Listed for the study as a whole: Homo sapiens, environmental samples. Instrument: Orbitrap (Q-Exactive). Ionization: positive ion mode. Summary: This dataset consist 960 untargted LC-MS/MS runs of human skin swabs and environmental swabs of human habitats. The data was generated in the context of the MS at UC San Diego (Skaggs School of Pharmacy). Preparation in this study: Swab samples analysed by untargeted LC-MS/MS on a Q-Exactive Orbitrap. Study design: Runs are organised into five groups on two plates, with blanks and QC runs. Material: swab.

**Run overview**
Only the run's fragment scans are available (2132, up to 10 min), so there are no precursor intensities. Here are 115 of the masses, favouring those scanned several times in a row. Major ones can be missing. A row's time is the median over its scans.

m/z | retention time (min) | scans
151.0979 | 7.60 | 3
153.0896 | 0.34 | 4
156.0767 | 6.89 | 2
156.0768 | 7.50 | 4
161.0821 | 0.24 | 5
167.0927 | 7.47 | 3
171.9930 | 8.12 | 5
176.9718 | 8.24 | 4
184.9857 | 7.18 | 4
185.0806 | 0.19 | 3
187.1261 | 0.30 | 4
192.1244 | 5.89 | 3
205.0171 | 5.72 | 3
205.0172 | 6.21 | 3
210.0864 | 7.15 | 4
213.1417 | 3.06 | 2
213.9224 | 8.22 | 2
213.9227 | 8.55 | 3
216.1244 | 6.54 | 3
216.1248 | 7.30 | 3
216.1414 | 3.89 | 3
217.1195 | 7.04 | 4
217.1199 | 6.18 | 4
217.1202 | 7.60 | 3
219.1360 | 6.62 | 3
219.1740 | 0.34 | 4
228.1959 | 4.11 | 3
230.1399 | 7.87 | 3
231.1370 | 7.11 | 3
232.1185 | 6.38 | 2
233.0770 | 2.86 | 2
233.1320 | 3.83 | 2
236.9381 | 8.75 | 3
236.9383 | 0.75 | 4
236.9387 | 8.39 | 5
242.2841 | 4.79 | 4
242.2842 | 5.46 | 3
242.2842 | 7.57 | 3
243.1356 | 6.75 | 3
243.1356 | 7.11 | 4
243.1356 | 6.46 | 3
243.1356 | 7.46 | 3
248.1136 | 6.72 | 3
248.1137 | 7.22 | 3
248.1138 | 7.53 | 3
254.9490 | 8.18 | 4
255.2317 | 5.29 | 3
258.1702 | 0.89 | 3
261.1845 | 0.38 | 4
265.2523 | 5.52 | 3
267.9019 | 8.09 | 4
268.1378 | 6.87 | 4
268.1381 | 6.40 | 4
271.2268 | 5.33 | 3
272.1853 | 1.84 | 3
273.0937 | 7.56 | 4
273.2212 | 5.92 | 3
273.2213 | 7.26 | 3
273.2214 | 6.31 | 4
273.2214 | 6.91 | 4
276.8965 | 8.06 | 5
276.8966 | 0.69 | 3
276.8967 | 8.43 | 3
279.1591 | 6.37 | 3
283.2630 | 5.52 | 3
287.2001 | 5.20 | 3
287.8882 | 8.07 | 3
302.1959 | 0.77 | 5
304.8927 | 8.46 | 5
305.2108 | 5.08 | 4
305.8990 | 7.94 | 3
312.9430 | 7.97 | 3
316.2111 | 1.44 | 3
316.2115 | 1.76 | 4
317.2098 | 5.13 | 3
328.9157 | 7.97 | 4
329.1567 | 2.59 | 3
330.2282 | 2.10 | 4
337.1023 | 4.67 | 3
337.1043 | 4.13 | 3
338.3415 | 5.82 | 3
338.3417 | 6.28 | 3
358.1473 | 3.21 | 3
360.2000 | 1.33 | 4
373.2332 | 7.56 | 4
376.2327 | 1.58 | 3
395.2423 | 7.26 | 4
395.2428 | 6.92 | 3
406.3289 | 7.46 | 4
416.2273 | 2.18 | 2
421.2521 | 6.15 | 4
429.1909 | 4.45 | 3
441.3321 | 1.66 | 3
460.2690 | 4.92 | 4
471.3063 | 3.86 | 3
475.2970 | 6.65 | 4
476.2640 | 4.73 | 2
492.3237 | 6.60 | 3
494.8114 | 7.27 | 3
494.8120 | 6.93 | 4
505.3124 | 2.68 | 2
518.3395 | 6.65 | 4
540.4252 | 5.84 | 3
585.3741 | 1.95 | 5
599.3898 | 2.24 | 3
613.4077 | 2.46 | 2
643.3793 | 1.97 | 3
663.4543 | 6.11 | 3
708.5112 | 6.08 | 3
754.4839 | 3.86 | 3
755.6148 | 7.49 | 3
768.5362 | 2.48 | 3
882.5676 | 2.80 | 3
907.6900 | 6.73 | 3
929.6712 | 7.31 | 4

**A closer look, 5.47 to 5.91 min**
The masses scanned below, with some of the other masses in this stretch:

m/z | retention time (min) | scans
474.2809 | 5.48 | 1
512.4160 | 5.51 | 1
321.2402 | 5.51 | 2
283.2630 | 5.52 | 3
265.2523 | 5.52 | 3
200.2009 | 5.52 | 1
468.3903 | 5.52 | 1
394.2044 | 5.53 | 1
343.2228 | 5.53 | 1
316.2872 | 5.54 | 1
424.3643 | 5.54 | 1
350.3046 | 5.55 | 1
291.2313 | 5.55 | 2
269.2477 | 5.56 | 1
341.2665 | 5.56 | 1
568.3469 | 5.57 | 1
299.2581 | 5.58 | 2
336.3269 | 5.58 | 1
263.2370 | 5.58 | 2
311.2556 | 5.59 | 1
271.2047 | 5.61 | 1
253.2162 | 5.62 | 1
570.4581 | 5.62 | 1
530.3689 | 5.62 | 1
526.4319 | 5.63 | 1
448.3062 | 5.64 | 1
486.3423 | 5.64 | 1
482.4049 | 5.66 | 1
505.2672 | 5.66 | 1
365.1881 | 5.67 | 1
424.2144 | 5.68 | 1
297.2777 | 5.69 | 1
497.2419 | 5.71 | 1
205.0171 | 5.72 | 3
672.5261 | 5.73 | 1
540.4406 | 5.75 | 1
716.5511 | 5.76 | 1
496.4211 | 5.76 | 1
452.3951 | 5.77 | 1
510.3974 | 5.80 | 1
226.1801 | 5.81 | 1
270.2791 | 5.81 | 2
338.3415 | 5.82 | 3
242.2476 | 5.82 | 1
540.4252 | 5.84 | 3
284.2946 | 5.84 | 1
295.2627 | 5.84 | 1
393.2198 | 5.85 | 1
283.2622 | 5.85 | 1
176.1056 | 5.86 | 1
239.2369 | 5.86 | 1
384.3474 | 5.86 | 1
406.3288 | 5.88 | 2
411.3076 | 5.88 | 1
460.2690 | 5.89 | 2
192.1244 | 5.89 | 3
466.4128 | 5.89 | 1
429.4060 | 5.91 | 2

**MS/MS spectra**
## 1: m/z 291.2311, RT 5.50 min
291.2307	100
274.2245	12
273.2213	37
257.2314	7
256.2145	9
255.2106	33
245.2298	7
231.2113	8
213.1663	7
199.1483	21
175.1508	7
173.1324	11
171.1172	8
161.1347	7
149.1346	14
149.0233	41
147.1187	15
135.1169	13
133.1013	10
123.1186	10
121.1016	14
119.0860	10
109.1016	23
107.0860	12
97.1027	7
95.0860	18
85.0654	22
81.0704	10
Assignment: Losses from the precursor: H2O to 273.2213, 2 H2O to 255.2106, C2H4O2 to 231.2113. Fragments with one fitting formula: 173.1324 C13H17+, 135.1169 C10H15+, 133.1013 C10H13+, 121.1016 C9H13+, 119.0860 C9H11+, 109.1016 C8H13+, 107.0860 C8H11+, 95.0860 C7H11+, 85.0654 C5H9O+, 81.0704 C6H9+.

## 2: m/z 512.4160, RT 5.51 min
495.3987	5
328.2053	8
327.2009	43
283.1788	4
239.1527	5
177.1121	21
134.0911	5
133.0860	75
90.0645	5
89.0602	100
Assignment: C26H58NO8+; most likely C26H54O8 as [M+NH4]+. No structure assigned. Class: Organooxygen compounds.
Fragment ions:
89.0602 = C4H9O2+
133.0860 = C6H13O3+
177.1121 = C8H17O4+

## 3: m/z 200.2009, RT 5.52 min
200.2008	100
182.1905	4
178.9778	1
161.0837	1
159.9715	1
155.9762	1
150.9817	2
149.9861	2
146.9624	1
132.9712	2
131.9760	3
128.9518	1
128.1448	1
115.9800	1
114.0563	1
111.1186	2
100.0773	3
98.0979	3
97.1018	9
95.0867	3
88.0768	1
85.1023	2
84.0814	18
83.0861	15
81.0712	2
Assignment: C12H26NO+; most likely C12H25NO as [M+H]+. No structure assigned.
Fragment ions:
83.0861 = C6H11+
84.0814 = C5H10N+
85.1023 = C6H13+
88.0768 = C4H10NO+
95.0867 = C7H11+
97.1018 = C7H13+
128.1448 = C8H18N+ loss of C4H8O
182.1905 = C12H24N+ loss of H2O
200.2008 = C12H26NO+ (precursor)

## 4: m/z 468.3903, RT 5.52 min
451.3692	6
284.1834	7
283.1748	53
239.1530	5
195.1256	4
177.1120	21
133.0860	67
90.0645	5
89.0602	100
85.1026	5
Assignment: C24H54NO7+; most likely C24H50O7 as [M+NH4]+. No structure assigned. Class: Organooxygen compounds.
Fragment ions:
283.1748 = C12H27O7+
Ranked candidates for C24H50O7 [M+NH4]+:
Hexaethylene glycol monododecyl ether, CCCCCCCCCCCCOCCOCCOCCOCCOCCOCCO (38%)
CCCCCCCCCCC(C)OCCOCCOCCOCCOCCOCCO (in silico) (5%)
other (57%)

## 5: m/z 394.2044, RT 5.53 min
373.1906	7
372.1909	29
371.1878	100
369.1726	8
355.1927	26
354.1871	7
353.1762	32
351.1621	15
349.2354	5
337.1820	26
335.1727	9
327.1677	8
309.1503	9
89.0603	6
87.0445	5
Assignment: Fragments with one fitting formula: 89.0603 C4H9O2+, 87.0445 C4H7O2+.

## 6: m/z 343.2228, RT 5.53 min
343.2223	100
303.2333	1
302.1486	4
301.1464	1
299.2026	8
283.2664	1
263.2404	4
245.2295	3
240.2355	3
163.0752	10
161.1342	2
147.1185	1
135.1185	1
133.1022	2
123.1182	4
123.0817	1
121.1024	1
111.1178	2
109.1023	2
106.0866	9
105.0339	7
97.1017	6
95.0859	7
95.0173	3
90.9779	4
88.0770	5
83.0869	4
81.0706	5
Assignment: Tentative composition C17H31N2O5+. This scan alone may not settle the call.
Fragment ions:
81.0706 = C6H9+
95.0859 = C7H11+
97.1017 = C7H13+
105.0339 = C7H5O+
106.0866 = C4H12NO2+
109.1023 = C8H13+
111.1178 = C8H15+
121.1024 = C9H13+
123.0817 = C8H11O+
123.1182 = C9H15+
133.1022 = C10H13+
163.0752 = C10H11O2+
343.2223 = C17H31N2O5+ (precursor)

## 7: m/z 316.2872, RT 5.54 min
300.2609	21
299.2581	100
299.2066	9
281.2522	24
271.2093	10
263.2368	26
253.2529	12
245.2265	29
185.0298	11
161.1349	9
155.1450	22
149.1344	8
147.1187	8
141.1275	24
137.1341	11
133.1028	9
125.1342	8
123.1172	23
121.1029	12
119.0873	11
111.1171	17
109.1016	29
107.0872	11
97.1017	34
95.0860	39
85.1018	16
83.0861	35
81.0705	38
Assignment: Losses from the precursor: H2O + NH3 to 281.2522. Fragments with one fitting formula: 111.1171 C8H15+, 109.1016 C8H13+, 97.1017 C7H13+, 95.0860 C7H11+, 85.1018 C6H13+, 83.0861 C6H11+, 81.0705 C6H9+.

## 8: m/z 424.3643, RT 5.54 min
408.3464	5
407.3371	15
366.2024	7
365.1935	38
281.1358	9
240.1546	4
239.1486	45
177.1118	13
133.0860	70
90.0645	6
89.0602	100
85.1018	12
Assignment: [M+NH4]+ of C22H46O6; probably Laureth-5, CCCCCCCCCCCCOCCOCCOCCOCCOCCO or a near isomer.
Fragment ions:
85.1018 = C6H13+
407.3371 = C22H47O6+ loss of NH3

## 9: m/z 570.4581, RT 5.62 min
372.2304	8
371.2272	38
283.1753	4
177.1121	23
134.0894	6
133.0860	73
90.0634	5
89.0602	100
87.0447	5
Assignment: C29H64NO9+; most likely C29H60O9 as [M+NH4]+. No structure assigned. Class: Organooxygen compounds.
Fragment ions:
87.0447 = C4H7O2+
89.0602 = C4H9O2+
133.0860 = C6H13O3+
177.1121 = C8H17O4+
283.1753 = C12H27O7+
371.2272 = C16H35O9+
Ranked candidates for C29H60O9 [M+NH4]+:
CCCCCCCCCCCC(C)OCCOCCOCCOCCOCCOCCOCCOCCO (26%)
CCCCCCCCCCCCCOCCOCCOCCOCCOCCOCCOCCOCCO (14%)
CCCCCCCCCCC(CC)OCCOCCOCCOCCOCCOCCOCCOCCO (in silico) (4%)
CCCCCCC(CCCCCC)OCCOCCOCCOCCOCCOCCOCCOCCO (in silico) (3%)
other (53%)

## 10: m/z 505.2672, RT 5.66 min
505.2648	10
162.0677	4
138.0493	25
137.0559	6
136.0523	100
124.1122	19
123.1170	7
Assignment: Fragments with one fitting formula: 124.1122 C8H14N+, 123.1170 C9H15+.

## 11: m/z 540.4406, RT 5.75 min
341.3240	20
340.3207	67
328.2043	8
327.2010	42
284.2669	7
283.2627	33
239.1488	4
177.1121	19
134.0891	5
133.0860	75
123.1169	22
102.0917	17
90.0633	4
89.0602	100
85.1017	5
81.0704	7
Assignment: Fragments with one fitting formula: 123.1169 C9H15+, 102.0917 C5H12NO+, 89.0602 C4H9O2+, 85.1017 C6H13+, 81.0704 C6H9+.

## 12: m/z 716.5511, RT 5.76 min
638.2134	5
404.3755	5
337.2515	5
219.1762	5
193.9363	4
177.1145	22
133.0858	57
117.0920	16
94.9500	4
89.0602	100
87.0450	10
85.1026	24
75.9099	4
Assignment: Composition C36H78NO12+; not identified further. Class: Organooxygen compounds.
Fragment ions:
87.0450 = C4H7O2+
89.0602 = C4H9O2+
117.0920 = C6H13O2+
133.0858 = C6H13O3+
177.1145 = C11H15NO+•
404.3755 = C23H50NO4+

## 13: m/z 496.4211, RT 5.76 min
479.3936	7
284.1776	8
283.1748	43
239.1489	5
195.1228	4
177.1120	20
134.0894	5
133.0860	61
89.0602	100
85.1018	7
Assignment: C26H58NO7+; most likely C26H54O7 as [M+NH4]+. No structure assigned.
Fragment ions:
85.1018 = C6H13+
195.1228 = C8H19O5+
239.1489 = C10H23O6+
283.1748 = C12H27O7+

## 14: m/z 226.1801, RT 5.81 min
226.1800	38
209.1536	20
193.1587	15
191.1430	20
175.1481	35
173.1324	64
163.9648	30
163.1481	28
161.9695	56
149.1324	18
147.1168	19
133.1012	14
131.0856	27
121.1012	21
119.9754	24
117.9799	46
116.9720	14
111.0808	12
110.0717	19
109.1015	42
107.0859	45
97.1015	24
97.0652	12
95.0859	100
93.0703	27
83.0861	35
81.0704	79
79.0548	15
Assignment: Composition C13H24NO2+; not identified further. This scan alone may not settle the call.
Fragment ions:
79.0548 = C6H7+
81.0704 = C6H9+
83.0861 = C6H11+
93.0703 = C7H9+
95.0859 = C7H11+
97.0652 = C6H9O+
97.1015 = C7H13+
107.0859 = C8H11+
109.1015 = C8H13+
111.0808 = C7H11O+
121.1012 = C9H13+
131.0856 = C10H11+
133.1012 = C10H13+
147.1168 = C11H15+
149.1324 = C11H17+ loss of C2H7NO2
163.1481 = C12H19+ loss of CH5NO2
173.1324 = C13H17+ loss of 2 H2O + NH3
191.1430 = C13H19O+ loss of H2O + NH3
209.1536 = C13H21O2+ loss of NH3
226.1800 = C13H24NO2+ (precursor)

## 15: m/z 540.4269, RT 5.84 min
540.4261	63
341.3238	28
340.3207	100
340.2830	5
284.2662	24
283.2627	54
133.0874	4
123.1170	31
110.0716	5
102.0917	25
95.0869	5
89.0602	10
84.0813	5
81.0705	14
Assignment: C31H58NO6+; most likely C31H57NO6 as [M+H]+. No structure assigned.
Fragment ions:
81.0705 = C6H9+
84.0813 = C5H10N+
102.0917 = C5H12NO+
123.1170 = C9H15+
340.3207 = C21H42NO2+
540.4261 = C31H58NO6+ (precursor)
Ranked candidates for C31H57NO6 [M+H]+:
CCCCCCCCCCCCCCCC(=O)OCCN1C(C)(C)CC(OC(=O)CCC(=O)O)CC1(C)C (in silico) (23%)
other (77%)

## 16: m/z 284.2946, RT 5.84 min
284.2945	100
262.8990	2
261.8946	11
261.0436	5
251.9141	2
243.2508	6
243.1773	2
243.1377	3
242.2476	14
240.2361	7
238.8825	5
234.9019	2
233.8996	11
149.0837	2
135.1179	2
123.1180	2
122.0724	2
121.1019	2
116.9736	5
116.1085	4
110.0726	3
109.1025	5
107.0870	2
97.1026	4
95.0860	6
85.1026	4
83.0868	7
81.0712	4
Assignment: C18H38NO+; most likely C18H37NO as [M+H]+. No structure assigned.

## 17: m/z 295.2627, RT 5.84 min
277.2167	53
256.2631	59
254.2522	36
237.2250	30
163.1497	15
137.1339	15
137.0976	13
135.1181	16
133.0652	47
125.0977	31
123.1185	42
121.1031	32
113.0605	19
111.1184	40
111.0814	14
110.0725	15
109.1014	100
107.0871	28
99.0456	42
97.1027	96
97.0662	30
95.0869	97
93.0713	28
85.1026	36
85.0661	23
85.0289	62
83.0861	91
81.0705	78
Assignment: Fragments with one fitting formula: 113.0605 C6H9O2+, 111.0814 C7H11O+, 109.1014 C8H13+, 85.0289 C4H5O2+, 83.0861 C6H11+, 81.0705 C6H9+.

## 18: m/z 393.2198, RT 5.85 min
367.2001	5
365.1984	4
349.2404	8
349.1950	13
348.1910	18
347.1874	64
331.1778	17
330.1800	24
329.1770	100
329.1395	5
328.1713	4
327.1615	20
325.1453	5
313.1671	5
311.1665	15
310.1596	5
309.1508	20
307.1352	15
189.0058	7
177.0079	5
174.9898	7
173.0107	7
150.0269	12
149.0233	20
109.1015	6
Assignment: Reads as calcium adduct ion (CaC15H37N4O3S+).

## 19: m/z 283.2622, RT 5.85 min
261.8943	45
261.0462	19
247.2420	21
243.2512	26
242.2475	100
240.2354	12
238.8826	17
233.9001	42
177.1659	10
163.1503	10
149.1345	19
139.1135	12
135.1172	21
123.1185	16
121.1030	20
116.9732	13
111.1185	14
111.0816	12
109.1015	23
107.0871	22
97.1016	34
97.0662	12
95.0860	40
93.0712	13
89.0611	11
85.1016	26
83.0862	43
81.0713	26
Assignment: Losses from the precursor: 2 H2O to 247.2420. Fragments with one fitting formula: 109.1015 C8H13+, 97.1016 C7H13+, 95.0860 C7H11+, 85.1016 C6H13+, 83.0862 C6H11+.

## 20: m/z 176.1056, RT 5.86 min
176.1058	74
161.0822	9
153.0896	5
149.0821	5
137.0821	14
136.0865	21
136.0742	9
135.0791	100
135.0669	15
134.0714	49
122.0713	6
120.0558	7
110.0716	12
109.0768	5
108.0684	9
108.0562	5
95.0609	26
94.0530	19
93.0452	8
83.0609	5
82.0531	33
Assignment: Fragments with one fitting formula: 135.0669 C6H7N4+, 134.0714 C7H8N3+, 122.0713 C6H8N3+, 120.0558 C6H6N3+, 110.0716 C5H8N3+, 109.0768 C6H9N2+, 108.0562 C5H6N3+.

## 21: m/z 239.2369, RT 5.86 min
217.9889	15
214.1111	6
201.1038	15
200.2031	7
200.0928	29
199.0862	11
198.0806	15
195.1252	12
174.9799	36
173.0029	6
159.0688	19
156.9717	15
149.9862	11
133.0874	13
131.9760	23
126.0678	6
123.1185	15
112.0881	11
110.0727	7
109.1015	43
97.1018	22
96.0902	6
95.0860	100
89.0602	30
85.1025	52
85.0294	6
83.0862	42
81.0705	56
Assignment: Composition C16H31O+; not identified further.

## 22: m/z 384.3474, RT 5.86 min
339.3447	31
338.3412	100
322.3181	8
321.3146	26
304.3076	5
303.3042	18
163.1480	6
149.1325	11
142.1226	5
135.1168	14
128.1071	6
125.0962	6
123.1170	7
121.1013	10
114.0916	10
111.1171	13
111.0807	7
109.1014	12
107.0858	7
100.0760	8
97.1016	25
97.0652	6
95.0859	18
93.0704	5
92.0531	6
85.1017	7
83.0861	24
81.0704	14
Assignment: Composition C23H46NO3+; not identified further.

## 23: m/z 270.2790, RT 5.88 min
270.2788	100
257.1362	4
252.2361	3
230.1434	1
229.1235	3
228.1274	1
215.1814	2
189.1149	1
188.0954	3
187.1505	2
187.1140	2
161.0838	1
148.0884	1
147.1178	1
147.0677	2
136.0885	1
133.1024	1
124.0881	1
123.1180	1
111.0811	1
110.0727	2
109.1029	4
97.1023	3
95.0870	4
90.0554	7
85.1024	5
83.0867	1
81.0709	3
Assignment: Composition C17H36NO+; not identified further. This scan alone may not settle the call.

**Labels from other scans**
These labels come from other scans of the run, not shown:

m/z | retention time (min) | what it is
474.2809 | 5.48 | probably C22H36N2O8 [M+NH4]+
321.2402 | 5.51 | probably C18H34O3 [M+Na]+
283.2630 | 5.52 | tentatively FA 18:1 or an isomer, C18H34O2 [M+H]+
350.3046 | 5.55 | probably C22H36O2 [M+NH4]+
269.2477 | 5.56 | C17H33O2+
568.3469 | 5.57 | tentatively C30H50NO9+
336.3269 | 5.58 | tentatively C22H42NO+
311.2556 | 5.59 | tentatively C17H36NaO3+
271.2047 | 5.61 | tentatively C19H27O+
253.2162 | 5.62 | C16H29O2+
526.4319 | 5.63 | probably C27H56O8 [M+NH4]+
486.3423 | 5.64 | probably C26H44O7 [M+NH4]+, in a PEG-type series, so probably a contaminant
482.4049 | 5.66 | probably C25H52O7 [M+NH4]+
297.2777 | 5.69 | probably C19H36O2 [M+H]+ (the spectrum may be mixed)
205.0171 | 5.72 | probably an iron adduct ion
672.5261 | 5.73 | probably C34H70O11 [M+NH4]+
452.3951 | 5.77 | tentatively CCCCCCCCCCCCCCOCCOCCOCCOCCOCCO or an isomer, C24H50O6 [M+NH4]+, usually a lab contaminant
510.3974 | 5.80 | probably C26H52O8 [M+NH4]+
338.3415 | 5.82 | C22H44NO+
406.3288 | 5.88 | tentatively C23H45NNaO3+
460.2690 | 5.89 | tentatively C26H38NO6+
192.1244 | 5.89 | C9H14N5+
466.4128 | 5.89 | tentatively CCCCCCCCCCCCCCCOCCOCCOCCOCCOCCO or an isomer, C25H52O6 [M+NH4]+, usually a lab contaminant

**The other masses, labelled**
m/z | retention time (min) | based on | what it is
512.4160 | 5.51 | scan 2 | probably C26H54O8 [M+NH4]+, in a PEG-type series, so probably a contaminant
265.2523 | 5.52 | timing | probably [M+H-H2O]+ of the molecule that gives 283.2630 (tentatively FA 18:1 or an isomer)
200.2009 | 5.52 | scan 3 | probably C12H25NO [M+H]+
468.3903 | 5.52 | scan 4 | probably C24H50O7 [M+NH4]+, in a PEG-type series, so probably a contaminant
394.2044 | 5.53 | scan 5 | unknown
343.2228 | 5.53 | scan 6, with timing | tentatively C17H31N2O5+, though it may just be [M+2Na-H]+ of the molecule that gives 321.2402 (C18H34O3)
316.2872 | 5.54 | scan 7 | unknown
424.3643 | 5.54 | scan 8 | likely Laureth-5 or an isomer, C22H46O6 [M+NH4]+, usually a lab contaminant
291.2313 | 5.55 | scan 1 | unknown
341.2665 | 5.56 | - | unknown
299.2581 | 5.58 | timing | probably [M+H]+ of the molecule that gives 321.2402 (C18H34O3)
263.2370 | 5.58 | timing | probably [M+H-2H2O]+ of the molecule that gives 321.2402 (C18H34O3)
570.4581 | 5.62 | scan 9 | probably C29H60O9 [M+NH4]+
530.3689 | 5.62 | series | probably an ethoxylated polymer, one of a series 44.026 Da apart in neutral mass
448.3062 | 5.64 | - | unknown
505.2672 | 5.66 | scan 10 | unknown
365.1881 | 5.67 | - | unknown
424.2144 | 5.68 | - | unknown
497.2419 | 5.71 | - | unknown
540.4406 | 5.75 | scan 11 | unknown
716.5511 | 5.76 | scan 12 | C36H78NO12+
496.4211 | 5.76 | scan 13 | probably C26H54O7 [M+NH4]+
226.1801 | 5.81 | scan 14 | probably C13H24NO2+
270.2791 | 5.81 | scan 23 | probably C17H36NO+
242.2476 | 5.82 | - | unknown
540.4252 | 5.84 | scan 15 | probably C31H57NO6 [M+H]+
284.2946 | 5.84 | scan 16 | probably C18H37NO [M+H]+
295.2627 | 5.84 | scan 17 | unknown
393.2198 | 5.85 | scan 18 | probably a calcium adduct ion
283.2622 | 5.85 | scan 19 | unknown
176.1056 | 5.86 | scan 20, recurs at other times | unknown (perhaps background, or a peak's tail)
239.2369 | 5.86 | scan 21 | probably C16H31O+
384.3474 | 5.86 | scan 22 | probably C23H46NO3+
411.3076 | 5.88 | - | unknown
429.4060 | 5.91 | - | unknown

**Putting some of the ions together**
- At 5.51 min, 3 masses probably come from one molecule, C18H34O3: 321.2402 [M+Na]+, 299.2581 [M+H]+ and 263.2370 [M+H-2H2O]+.
- At 5.52 min, 2 masses probably come from one molecule, tentatively FA 18:1 or an isomer (C18H34O2): 283.2630 [M+H]+ and 265.2523 [M+H-H2O]+.